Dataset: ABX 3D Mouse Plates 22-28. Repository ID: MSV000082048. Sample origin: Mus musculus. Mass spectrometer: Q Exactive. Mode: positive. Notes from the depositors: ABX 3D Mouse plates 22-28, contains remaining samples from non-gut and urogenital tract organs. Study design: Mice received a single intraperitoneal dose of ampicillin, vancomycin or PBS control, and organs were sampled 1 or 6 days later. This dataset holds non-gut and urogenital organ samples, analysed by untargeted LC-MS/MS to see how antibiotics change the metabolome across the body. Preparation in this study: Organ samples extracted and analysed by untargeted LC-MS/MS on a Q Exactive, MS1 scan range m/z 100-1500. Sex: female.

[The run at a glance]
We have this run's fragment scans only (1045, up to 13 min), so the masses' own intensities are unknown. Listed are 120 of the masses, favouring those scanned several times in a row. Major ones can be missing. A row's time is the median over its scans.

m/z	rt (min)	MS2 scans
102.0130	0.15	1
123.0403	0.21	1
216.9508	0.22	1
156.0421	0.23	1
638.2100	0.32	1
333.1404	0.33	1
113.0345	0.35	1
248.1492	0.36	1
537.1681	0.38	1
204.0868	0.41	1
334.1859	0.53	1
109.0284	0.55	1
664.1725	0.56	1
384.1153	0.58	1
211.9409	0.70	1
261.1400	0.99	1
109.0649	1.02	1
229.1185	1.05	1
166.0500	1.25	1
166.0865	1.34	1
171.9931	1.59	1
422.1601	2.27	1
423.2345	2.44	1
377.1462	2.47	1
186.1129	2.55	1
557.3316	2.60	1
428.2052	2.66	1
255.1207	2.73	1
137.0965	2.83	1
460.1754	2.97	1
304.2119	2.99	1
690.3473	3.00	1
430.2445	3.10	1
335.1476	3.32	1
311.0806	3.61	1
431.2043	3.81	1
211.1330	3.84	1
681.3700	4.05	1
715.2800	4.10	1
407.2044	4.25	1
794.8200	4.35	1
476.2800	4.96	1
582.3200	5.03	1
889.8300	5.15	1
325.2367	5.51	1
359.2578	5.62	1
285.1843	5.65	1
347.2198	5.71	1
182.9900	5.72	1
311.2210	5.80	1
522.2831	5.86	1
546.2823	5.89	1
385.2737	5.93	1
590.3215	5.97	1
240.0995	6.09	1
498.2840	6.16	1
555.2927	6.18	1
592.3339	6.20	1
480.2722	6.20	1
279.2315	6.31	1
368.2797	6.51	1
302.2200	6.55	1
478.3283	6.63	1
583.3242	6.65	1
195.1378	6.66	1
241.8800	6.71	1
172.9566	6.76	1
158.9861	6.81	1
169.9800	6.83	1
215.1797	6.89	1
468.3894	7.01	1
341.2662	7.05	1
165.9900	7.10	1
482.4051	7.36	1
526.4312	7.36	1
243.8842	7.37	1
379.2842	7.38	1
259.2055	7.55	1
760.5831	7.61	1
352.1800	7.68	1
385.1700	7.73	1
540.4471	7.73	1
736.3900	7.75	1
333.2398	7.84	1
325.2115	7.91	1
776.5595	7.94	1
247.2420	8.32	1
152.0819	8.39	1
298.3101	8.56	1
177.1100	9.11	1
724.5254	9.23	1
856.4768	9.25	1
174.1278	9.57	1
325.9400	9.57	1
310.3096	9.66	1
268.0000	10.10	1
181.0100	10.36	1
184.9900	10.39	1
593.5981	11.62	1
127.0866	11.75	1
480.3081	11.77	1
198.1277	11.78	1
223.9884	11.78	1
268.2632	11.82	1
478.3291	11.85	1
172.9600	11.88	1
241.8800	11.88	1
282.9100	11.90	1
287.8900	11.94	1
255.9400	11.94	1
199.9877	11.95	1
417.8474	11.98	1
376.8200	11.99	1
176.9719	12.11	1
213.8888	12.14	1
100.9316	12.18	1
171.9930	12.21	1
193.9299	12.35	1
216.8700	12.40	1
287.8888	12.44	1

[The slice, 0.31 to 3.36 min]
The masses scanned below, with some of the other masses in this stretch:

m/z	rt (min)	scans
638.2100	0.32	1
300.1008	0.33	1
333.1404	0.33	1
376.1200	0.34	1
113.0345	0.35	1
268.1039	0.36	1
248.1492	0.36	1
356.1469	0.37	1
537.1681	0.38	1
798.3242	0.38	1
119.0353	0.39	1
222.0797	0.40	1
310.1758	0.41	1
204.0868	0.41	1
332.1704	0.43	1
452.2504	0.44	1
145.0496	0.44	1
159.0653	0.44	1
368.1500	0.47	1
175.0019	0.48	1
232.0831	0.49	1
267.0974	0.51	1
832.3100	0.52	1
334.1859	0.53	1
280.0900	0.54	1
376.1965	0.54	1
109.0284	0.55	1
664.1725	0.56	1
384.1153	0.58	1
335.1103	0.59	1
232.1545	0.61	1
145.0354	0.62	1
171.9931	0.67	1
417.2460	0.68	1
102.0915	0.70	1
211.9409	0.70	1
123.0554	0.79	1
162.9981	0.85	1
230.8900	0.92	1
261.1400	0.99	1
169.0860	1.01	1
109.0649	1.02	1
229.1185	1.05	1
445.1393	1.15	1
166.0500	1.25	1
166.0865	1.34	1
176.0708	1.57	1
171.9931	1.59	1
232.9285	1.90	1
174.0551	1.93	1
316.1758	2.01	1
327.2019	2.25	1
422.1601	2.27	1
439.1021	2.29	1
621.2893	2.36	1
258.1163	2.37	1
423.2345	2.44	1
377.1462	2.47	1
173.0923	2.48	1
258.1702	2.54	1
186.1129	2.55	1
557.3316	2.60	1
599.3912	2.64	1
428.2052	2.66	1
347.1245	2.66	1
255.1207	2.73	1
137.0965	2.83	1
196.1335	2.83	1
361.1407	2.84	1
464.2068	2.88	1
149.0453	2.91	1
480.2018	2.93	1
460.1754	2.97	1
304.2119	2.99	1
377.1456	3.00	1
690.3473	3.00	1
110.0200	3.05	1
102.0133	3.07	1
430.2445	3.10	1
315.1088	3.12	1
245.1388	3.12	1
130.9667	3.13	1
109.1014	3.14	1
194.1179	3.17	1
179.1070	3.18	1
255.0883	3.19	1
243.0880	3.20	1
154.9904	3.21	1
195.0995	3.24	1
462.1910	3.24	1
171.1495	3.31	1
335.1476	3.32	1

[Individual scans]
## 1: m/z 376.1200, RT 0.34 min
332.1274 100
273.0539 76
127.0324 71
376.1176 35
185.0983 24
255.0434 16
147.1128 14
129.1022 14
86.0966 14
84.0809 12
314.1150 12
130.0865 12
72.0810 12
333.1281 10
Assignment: Small ions: 147.1128 C6H15N2O2+, 130.0865 C6H12NO2+, 129.1022 C6H13N2O+, 86.0966 C5H12N+, 84.0809 C5H10N+, 72.0810 C4H10N+.

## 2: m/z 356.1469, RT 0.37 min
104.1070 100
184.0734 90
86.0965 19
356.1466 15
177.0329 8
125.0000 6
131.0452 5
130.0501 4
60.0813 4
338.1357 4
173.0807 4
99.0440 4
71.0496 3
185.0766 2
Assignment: Tentatively the lipid LPC 5:1;O (C13H26NO8P, [M+H]+). Confidence 0.89.
Annotated peaks: 60.0813 = C3H10N+; 86.0965 = C5H12N+; 104.1070 = C5H14NO+; 125.0000 = C2H6O4P+; 130.0501 = C5H8NO3+; 184.0734 = C5H15NO4P+; 338.1357 = C13H25NO7P+ (H2O lost); 356.1466 = C13H27NO8P+ precursor

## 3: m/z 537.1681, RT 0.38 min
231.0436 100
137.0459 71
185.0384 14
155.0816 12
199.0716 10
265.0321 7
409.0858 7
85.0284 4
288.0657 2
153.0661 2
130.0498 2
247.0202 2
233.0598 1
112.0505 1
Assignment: [2M+H]+ of C10H12N4O5; best candidate, uncertain: Inosine, O=c1nc[nH]c2c1ncn2C1OC(CO)C(O)C1O. This ion alone may not settle the call. Confidence 0.54.
Annotated peaks: 85.0284 = C4H5O2+; 137.0459 = C5H5N4O+; 155.0816 = C7H11N2O2+; 199.0716 = C8H11N2O4+; 265.0321 = C8H5N6O5+; 409.0858 = C13H13N8O8+

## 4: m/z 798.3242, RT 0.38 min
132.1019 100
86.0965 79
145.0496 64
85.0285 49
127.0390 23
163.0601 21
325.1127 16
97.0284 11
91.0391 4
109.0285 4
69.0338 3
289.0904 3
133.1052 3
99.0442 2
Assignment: Ion formula probably C30H56NO23+. Confidence 0.72.
Annotated peaks: 85.0285 = C4H5O2+; 86.0965 = C5H12N+; 91.0391 = C3H7O3+; 97.0284 = C5H5O2+; 109.0285 = C6H5O2+; 127.0390 = C6H7O3+; 132.1019 = C6H14NO2+; 145.0496 = C6H9O4+; 163.0601 = C6H11O5+; 325.1127 = C12H21O10+

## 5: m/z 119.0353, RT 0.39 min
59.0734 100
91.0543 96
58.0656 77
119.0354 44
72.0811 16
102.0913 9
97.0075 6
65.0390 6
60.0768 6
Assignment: Ion formula probably C5H3N4+. This ion alone may not settle the call.

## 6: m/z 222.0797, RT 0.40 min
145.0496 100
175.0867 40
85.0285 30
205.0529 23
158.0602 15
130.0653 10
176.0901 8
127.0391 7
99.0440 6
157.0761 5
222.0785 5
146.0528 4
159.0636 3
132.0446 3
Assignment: Composition C8H16NO4S+; not identified further. A better scan would help confirm this. Confidence 0.95.
Annotated peaks: 85.0285 = C4H5O2+; 99.0440 = C5H7O2+; 127.0391 = C6H7O3+; 145.0496 = C6H9O4+ (C2H7NS lost); 205.0529 = C8H13O4S+ (NH3 lost); 222.0785 = C8H16NO4S+ precursor

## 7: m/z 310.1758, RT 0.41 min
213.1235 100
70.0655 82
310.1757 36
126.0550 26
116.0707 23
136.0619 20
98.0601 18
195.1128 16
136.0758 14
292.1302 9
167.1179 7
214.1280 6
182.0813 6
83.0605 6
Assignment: [M+H]+ of C15H23N3O4; probably Pro-Pro-Pro, O=C(O)C1CCCN1C(=O)C1CCCN1C(=O)C1CCCN1 or a near isomer. Confidence 0.77. Likely class: Polypeptides.
Annotated peaks: 70.0655 = C4H8N+; 83.0605 = C4H7N2+; 98.0601 = C5H8NO+; 116.0707 = C5H10NO2+; 126.0550 = C6H8NO2+; 136.0758 = C8H10NO+; 167.1179 = C9H15N2O+; 182.0813 = C9H12NO3+; 195.1128 = C10H15N2O2+; 213.1235 = C10H17N2O3+ (C5H7NO lost); 310.1757 = C15H24N3O4+ precursor

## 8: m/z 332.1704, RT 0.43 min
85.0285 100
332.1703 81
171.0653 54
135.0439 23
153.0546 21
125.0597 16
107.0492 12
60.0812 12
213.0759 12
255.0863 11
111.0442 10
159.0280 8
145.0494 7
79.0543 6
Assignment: Tentatively the lipid CAR 8:2;O3 (C15H25NO7, [M+H]+). Confidence 0.51.
Annotated peaks: 60.0812 = C3H10N+; 79.0543 = C6H7+; 85.0285 = C4H5O2+; 107.0492 = C7H7O+; 111.0442 = C6H7O2+; 125.0597 = C7H9O2+; 135.0439 = C8H7O2+; 145.0494 = C6H9O4+; 153.0546 = C8H9O3+; 159.0280 = C6H7O5+; 171.0653 = C8H11O4+; 213.0759 = C10H13O5+; 255.0863 = C12H15O6+; 332.1703 = C15H26NO7+ precursor

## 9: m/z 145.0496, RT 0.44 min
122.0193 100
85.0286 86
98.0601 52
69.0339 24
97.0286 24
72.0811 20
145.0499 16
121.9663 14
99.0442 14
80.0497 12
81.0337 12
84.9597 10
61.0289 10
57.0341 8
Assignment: Composition C6H9O4+; not identified further.

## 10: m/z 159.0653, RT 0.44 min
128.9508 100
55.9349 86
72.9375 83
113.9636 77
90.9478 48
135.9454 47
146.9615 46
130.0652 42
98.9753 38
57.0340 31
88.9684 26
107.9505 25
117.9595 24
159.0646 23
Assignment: Small ions: 57.0340 C3H5O+.

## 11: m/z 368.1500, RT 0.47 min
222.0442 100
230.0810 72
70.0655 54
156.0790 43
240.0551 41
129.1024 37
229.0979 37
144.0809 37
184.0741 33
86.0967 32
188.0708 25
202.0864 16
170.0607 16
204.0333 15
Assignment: Small ions: 144.0809 C10H10N+, 129.1024 C6H13N2O+, 86.0967 C5H12N+, 70.0655 C4H8N+.

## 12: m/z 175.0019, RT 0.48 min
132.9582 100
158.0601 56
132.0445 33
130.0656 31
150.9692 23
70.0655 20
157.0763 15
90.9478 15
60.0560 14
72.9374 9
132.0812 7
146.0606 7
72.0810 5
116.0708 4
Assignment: No annotation.

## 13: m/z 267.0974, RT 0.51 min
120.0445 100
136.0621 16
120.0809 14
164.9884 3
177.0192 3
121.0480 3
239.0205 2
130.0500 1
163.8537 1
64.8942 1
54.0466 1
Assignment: Likely Aminobenzoyl-glutamate, Nc1ccc(C(=O)NC(CCC(=O)O)C(=O)O)cc1 (C12H14N2O5, [M+H]+). Confidence 0.79.
Candidates for C12H14N2O5 [M+H]+, with the chance of each: Aminobenzoyl-glutamate, Nc1ccc(C(=O)NC(CCC(=O)O)C(=O)O)cc1: 79%; none of these: 21%
Annotated peaks: 120.0445 = C7H6NO+ (*C(=O)c1ccc(N)cc1); 120.0809 = C8H10N+

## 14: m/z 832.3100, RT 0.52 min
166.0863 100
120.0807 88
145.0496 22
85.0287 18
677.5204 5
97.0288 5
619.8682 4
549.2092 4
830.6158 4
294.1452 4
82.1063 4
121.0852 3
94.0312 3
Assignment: Ion formula probably C33H54NO23+. Confidence 0.59.
Annotated peaks: 85.0287 = C4H5O2+; 97.0288 = C5H5O2+; 120.0807 = C8H10N+; 145.0496 = C6H9O4+; 166.0863 = C9H12NO2+

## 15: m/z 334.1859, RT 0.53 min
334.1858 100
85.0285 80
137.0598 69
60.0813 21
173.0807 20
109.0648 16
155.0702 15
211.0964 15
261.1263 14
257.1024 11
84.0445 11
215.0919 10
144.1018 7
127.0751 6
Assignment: Tentatively the lipid CAR 8:1;O3 (C15H27NO7, [M+H]+). Confidence 0.63.
Annotated peaks: 60.0813 = C3H10N+; 84.0445 = C4H6NO+; 85.0285 = C4H5O2+; 109.0648 = C7H9O+; 127.0751 = C7H11O2+; 137.0598 = C8H9O2+; 144.1018 = C7H14NO2+; 155.0702 = C8H11O3+; 173.0807 = C8H13O4+; 215.0919 = C10H15O5+; 257.1024 = C12H17O6+; 334.1858 = C15H28NO7+ precursor

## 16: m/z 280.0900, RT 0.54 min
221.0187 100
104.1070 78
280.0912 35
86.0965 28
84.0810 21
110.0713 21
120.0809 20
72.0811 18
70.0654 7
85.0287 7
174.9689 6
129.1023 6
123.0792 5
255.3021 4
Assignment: Small ions: 129.1023 C6H13N2O+, 110.0713 C5H8N3+, 86.0965 C5H12N+, 85.0287 C4H5O2+, 84.0810 C5H10N+, 72.0811 C4H10N+, 70.0654 C4H8N+.

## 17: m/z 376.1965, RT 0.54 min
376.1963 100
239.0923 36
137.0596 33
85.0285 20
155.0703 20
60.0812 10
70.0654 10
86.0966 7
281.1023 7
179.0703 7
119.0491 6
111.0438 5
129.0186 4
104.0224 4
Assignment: Composition C17H30NO8+; not identified further. Confidence 0.97.
Annotated peaks: 60.0812 = C3H10N+; 70.0654 = C4H8N+; 85.0285 = C4H5O2+; 86.0966 = C5H12N+; 111.0438 = C6H7O2+; 119.0491 = C8H7O+; 129.0186 = C5H5O4+; 137.0596 = C8H9O2+; 155.0703 = C8H11O3+; 179.0703 = C10H11O3+; 281.1023 = C14H17O6+; 376.1963 = C17H30NO8+ precursor

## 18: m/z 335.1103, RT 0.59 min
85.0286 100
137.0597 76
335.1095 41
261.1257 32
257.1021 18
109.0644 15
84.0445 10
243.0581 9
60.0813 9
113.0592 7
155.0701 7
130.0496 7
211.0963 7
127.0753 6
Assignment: Small ions: 130.0496 C5H8NO3+, 127.0753 C7H11O2+, 85.0286 C4H5O2+, 84.0445 C4H6NO+, 60.0813 C3H10N+.

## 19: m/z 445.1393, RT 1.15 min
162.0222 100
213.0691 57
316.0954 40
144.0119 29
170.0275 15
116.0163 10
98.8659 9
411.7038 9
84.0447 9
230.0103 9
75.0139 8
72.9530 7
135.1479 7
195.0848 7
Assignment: Ion formula probably C17H25N4O8S+. Confidence 0.55.
Annotated peaks: 84.0447 = C4H6NO+; 116.0163 = C4H6NOS+; 144.0119 = C5H6NO2S+; 162.0222 = C5H8NO3S+; 170.0275 = C7H8NO2S+; 195.0848 = C11H15OS+; 316.0954 = C12H18N3O5S+

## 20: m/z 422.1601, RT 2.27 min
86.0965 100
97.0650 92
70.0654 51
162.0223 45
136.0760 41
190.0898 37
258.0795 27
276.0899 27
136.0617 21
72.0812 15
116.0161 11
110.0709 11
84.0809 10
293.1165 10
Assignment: Ion C16H28N3O8S+, likely [M+H]+ of C16H27N3O8S; structure open. Confidence 0.83. Likely class: Carboxylic acids and derivatives. A better scan would help confirm this.
Annotated peaks: 70.0654 = C4H8N+; 72.0812 = C4H10N+; 84.0809 = C5H10N+; 86.0965 = C5H12N+; 97.0650 = C6H9O+; 110.0709 = C5H8N3+; 116.0161 = C4H6NOS+; 136.0760 = C8H10NO+; 162.0223 = C5H8NO3S+; 190.0898 = C8H16NO2S+; 258.0795 = C11H16NO4S+; 276.0899 = C11H18NO5S+; 293.1165 = C11H21N2O5S+

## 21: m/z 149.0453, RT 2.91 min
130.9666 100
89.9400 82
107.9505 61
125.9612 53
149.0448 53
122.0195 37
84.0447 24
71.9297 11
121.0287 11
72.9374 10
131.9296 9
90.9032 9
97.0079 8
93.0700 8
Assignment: Small ions: 84.0447 C4H6NO+.

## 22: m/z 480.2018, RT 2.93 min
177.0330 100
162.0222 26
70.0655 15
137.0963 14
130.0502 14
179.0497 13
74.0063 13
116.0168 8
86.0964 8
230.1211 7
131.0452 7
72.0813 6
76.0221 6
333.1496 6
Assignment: Small ions: 137.0963 C9H13O+, 130.0502 C5H8NO3+, 86.0964 C5H12N+, 72.0813 C4H10N+, 70.0655 C4H8N+.

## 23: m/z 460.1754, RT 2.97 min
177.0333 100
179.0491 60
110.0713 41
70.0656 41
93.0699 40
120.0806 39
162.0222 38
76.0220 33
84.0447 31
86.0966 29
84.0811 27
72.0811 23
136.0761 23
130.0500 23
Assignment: Ion formula probably C19H30N3O8S+. Confidence 0.59.
Candidates for C19H29N3O8S [M+H]+, with the chance of each: CCC=CC=CC(CC(=O)O)SCC(NC(=O)CCC(N)C(=O)O)C(=O)NCC(=O)O (in silico): 18%; none of these: 82%
Annotated peaks: 70.0656 = C4H8N+; 72.0811 = C4H10N+; 76.0220 = C2H6NS+; 84.0447 = C4H6NO+; 84.0811 = C5H10N+; 86.0966 = C5H12N+; 93.0699 = C7H9+; 110.0713 = C5H8N3+; 120.0806 = C8H10N+; 130.0500 = C5H8NO3+; 136.0761 = C8H10NO+; 162.0222 = C5H8NO3S+

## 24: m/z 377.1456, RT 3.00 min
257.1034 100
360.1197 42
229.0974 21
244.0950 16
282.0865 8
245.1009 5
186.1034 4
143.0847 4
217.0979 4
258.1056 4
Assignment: Likely Riboflavin, Cc1cc2nc3c(=O)[nH]c(=O)nc-3n(CC(O)C(O)C(O)CO)c2cc1C (C17H20N4O6, [M+H]+). Confidence 0.80. Likely class: Pteridines and derivatives.
Candidates for C17H20N4O6 [M+H]+, with the chance of each: Riboflavin, Cc1cc2nc3c(=O)[nH]c(=O)nc-3n(CC(O)C(O)C(O)CO)c2cc1C: 80%; none of these: 20%
Annotated peaks: 143.0847 = C11H11+; 186.1034 = C11H12N3+; 217.0979 = C12H13N2O2+; 229.0974 = C13H13N2O2+; 257.1034 = C13H13N4O2+ (*Cn1c2nc(=O)[nH]c(=O)c-2nc2cc(C)c(C)cc21); 282.0865 = C15H12N3O3+; 360.1197 = C17H18N3O6+ (NH3 lost)

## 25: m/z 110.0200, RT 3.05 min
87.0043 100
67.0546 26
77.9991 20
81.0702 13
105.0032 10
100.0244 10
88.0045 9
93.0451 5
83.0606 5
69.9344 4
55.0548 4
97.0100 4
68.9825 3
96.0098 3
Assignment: Reads as inorganic or metal-containing ion. A better scan would help confirm this. Confidence 0.89.

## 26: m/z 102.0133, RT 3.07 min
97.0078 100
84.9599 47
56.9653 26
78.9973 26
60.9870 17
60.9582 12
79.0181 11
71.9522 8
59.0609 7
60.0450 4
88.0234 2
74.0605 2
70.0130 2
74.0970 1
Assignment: Reads as inorganic or metal-containing ion. Confidence 0.80.

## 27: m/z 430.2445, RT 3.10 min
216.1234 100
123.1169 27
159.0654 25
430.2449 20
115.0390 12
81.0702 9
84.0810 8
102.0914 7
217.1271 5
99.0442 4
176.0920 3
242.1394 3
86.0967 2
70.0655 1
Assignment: Likely COC(=O)CCC(=O)OCCN1C(C)(C)CC(OC(=O)CCC(=O)OC)CC1(C)C (C21H35NO8, [M+H]+). Confidence 0.78. Likely class: Carboxylic acids and derivatives.
Candidates for C21H35NO8 [M+H]+, with the chance of each: COC(=O)CCC(=O)OCCN1C(C)(C)CC(OC(=O)CCC(=O)OC)CC1(C)C: 78%; none of these: 22%
Annotated peaks: 81.0702 = C6H9+; 84.0810 = C5H10N+ tetrahydropyridinium (piperidine type); 99.0442 = C5H7O2+; 102.0914 = C5H12NO+; 115.0390 = C5H7O3+ (*C(=O)CCC(=O)OC); 123.1169 = C9H15+; 159.0654 = C7H11O4+ (*CCOC(=O)CCC(=O)OC); 216.1234 = C10H18NO4+; 430.2449 = C21H36NO8+ precursor

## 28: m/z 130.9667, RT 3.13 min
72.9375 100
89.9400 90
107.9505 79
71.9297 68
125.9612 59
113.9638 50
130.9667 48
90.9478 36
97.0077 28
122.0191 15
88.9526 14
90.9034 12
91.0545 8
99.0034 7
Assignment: Reads as iron adduct ion (FeC2H5NO2+). Confidence 0.97.

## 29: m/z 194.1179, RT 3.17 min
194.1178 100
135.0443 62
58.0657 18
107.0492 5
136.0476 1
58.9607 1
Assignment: [M]+ of C11H16NO2; best candidate, uncertain: (4-carboxyphenyl)methyl-trimethylazanium, C[N+](C)(C)Cc1ccc(C(=O)O)cc1. Confidence 0.58.
Candidates for C11H16NO2 [M]+, with the chance of each: (4-carboxyphenyl)methyl-trimethylazanium, C[N+](C)(C)Cc1ccc(C(=O)O)cc1: 58%; (3-carboxyphenyl)methyl-trimethylazanium, C[N+](C)(C)Cc1cccc(C(=O)O)c1: 6%; none of these: 36%
Annotated peaks: 58.0657 = C3H8N+; 107.0492 = C7H7O+ (C4H9NO lost); 135.0443 = C8H7O2+ (C3H9N lost); 194.1178 = C11H16NO2+ precursor

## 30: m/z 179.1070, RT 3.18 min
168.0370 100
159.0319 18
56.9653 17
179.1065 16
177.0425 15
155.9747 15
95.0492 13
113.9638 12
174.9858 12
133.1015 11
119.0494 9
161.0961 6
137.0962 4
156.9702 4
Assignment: Ion formula probably C11H15O2+. Much of the strong signal is not assigned to this ion.

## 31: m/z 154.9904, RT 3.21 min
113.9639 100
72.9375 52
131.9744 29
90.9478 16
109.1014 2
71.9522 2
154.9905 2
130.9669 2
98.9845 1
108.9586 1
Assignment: Reads as inorganic or metal-containing ion. Confidence 0.80.

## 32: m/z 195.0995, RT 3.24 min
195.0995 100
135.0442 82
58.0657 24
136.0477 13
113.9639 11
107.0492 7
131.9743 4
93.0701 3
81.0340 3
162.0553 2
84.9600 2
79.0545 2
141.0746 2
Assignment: Small ions: 58.0657 C3H8N+.

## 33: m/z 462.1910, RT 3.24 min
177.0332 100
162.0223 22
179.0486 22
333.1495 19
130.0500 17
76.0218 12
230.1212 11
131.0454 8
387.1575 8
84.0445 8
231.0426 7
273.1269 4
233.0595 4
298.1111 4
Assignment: Ion C19H32N3O8S+, likely [M+H]+ of C19H31N3O8S; structure open. Confidence 0.87.
Annotated peaks: 76.0218 = C2H6NS+; 84.0445 = C4H6NO+; 130.0500 = C5H8NO3+; 131.0454 = C4H7N2O3+; 162.0223 = C5H8NO3S+; 230.1212 = C11H20NO2S+; 273.1269 = C12H21N2O3S+; 333.1495 = C14H25N2O5S+; 387.1575 = C17H27N2O6S+ (C2H5NO2 lost)

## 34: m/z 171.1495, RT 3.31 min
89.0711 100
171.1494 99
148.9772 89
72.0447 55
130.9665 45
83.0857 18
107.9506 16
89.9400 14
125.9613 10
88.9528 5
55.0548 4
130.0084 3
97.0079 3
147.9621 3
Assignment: [M+H]+ of C9H18N2O; best candidate, uncertain: 3-Cyclohexyl-1,1-dimethylurea, CN(C)C(=O)NC1CCCCC1. Confidence 0.60.
Candidates for C9H18N2O [M+H]+, with the chance of each: 3-Cyclohexyl-1,1-dimethylurea, CN(C)C(=O)NC1CCCCC1: 60%; none of these: 40%
Annotated peaks: 55.0548 = C4H7+; 72.0447 = C3H6NO+ (C6H13N lost); 83.0857 = C6H11+ (C3H8N2O lost); 89.0711 = C3H9N2O+ (C6H10 lost); 171.1494 = C9H19N2O+ precursor

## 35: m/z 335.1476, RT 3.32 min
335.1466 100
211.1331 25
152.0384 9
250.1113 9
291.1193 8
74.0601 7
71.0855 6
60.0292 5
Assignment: Ion formula probably C16H24NaO6+. A better scan would help confirm this. Confidence 0.52.
Annotated peaks: 71.0855 = C5H11+; 211.1331 = C12H19O3+; 291.1193 = C14H20NaO5+ (C2H4O lost); 335.1466 = C16H24NaO6+ precursor

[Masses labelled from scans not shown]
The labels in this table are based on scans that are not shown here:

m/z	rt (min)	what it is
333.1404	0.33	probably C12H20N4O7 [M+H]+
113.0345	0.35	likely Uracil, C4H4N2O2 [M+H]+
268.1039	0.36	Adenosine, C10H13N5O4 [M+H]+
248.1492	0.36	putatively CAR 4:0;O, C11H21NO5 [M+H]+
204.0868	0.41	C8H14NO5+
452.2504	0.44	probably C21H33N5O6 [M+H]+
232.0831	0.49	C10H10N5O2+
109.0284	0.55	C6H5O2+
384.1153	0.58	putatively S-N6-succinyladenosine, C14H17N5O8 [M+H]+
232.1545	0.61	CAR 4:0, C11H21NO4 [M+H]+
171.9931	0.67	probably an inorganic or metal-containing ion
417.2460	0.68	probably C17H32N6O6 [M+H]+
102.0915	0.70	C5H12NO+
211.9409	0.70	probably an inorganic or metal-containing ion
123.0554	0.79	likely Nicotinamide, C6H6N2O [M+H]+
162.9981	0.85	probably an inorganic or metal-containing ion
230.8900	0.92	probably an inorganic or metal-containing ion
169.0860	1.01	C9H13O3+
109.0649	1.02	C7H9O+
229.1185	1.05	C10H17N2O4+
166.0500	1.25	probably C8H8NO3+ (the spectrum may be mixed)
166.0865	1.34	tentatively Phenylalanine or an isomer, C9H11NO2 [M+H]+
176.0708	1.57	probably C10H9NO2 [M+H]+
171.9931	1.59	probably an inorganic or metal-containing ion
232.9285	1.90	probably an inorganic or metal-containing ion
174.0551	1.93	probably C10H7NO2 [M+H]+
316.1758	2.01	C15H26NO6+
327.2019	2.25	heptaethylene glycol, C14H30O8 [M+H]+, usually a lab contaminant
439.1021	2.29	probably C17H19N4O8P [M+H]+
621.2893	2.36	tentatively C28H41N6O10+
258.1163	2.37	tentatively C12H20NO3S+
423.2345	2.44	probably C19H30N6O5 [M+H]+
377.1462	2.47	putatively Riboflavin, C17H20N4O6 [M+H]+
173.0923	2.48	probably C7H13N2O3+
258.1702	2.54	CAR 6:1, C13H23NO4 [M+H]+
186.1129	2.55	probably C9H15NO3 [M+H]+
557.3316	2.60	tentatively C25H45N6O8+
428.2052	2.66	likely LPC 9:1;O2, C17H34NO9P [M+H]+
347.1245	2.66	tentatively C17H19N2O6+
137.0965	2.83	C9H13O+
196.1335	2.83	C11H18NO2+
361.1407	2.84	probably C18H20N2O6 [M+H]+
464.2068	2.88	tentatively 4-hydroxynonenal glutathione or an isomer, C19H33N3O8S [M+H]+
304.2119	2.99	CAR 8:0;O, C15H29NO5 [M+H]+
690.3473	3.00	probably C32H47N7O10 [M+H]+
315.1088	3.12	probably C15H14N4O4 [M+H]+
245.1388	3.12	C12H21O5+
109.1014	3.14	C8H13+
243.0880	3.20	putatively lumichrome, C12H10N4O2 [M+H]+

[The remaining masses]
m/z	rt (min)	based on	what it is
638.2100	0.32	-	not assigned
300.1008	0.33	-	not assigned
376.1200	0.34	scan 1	not assigned
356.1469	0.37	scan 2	tentatively LPC 5:1;O, C13H26NO8P [M+H]+
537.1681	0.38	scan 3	tentatively Inosine, C10H12N4O5 [2M+H]+
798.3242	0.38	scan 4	tentatively C30H56NO23+
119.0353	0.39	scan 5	tentatively C5H3N4+
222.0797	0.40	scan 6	probably C8H16NO4S+
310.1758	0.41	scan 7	likely Pro-Pro-Pro or an isomer, C15H23N3O4 [M+H]+
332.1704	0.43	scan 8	tentatively CAR 8:2;O3, C15H25NO7 [M+H]+
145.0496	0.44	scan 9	probably C6H9O4+
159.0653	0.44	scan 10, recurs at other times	not assigned (perhaps background, or a peak's tail)
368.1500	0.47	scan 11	not assigned
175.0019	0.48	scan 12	not assigned
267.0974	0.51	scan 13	likely Aminobenzoyl-glutamate, C12H14N2O5 [M+H]+
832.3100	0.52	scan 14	tentatively C33H54NO23+
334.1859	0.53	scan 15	tentatively CAR 8:1;O3, C15H27NO7 [M+H]+
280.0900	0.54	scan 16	not assigned
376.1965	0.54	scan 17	C17H30NO8+
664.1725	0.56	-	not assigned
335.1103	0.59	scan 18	not assigned
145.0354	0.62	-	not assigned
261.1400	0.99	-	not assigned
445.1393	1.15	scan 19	tentatively C17H25N4O8S+
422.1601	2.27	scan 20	probably C16H27N3O8S [M+H]+
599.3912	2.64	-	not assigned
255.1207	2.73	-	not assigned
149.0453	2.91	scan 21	not assigned
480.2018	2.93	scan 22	not assigned
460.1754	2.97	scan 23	tentatively C19H30N3O8S+
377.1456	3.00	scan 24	likely Riboflavin, C17H20N4O6 [M+H]+
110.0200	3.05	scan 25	probably an inorganic or metal-containing ion
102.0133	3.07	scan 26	probably an inorganic or metal-containing ion
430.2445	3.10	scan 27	likely COC(=O)CCC(=O)OCCN1C(C)(C)CC(OC(=O)CCC(=O)OC)CC1(C)C, C21H35NO8 [M+H]+, usually a lab contaminant
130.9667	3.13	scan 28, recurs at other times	probably an iron adduct ion (perhaps background, or a peak's tail)
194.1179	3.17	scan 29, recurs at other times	tentatively (4-carboxyphenyl)methyl-trimethylazanium, C11H16NO2 [M]+, usually a lab contaminant (perhaps background, or a peak's tail)
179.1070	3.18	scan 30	tentatively C11H15O2+ (the spectrum may be mixed)
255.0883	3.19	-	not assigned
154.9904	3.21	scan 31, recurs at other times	probably an inorganic or metal-containing ion (perhaps background, or a peak's tail)
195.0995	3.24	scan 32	not assigned
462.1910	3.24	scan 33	probably C19H31N3O8S [M+H]+
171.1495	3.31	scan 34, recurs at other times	tentatively 3-Cyclohexyl-1,1-dimethylurea, C9H18N2O [M+H]+ (perhaps background, or a peak's tail)
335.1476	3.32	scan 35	tentatively C16H24NaO6+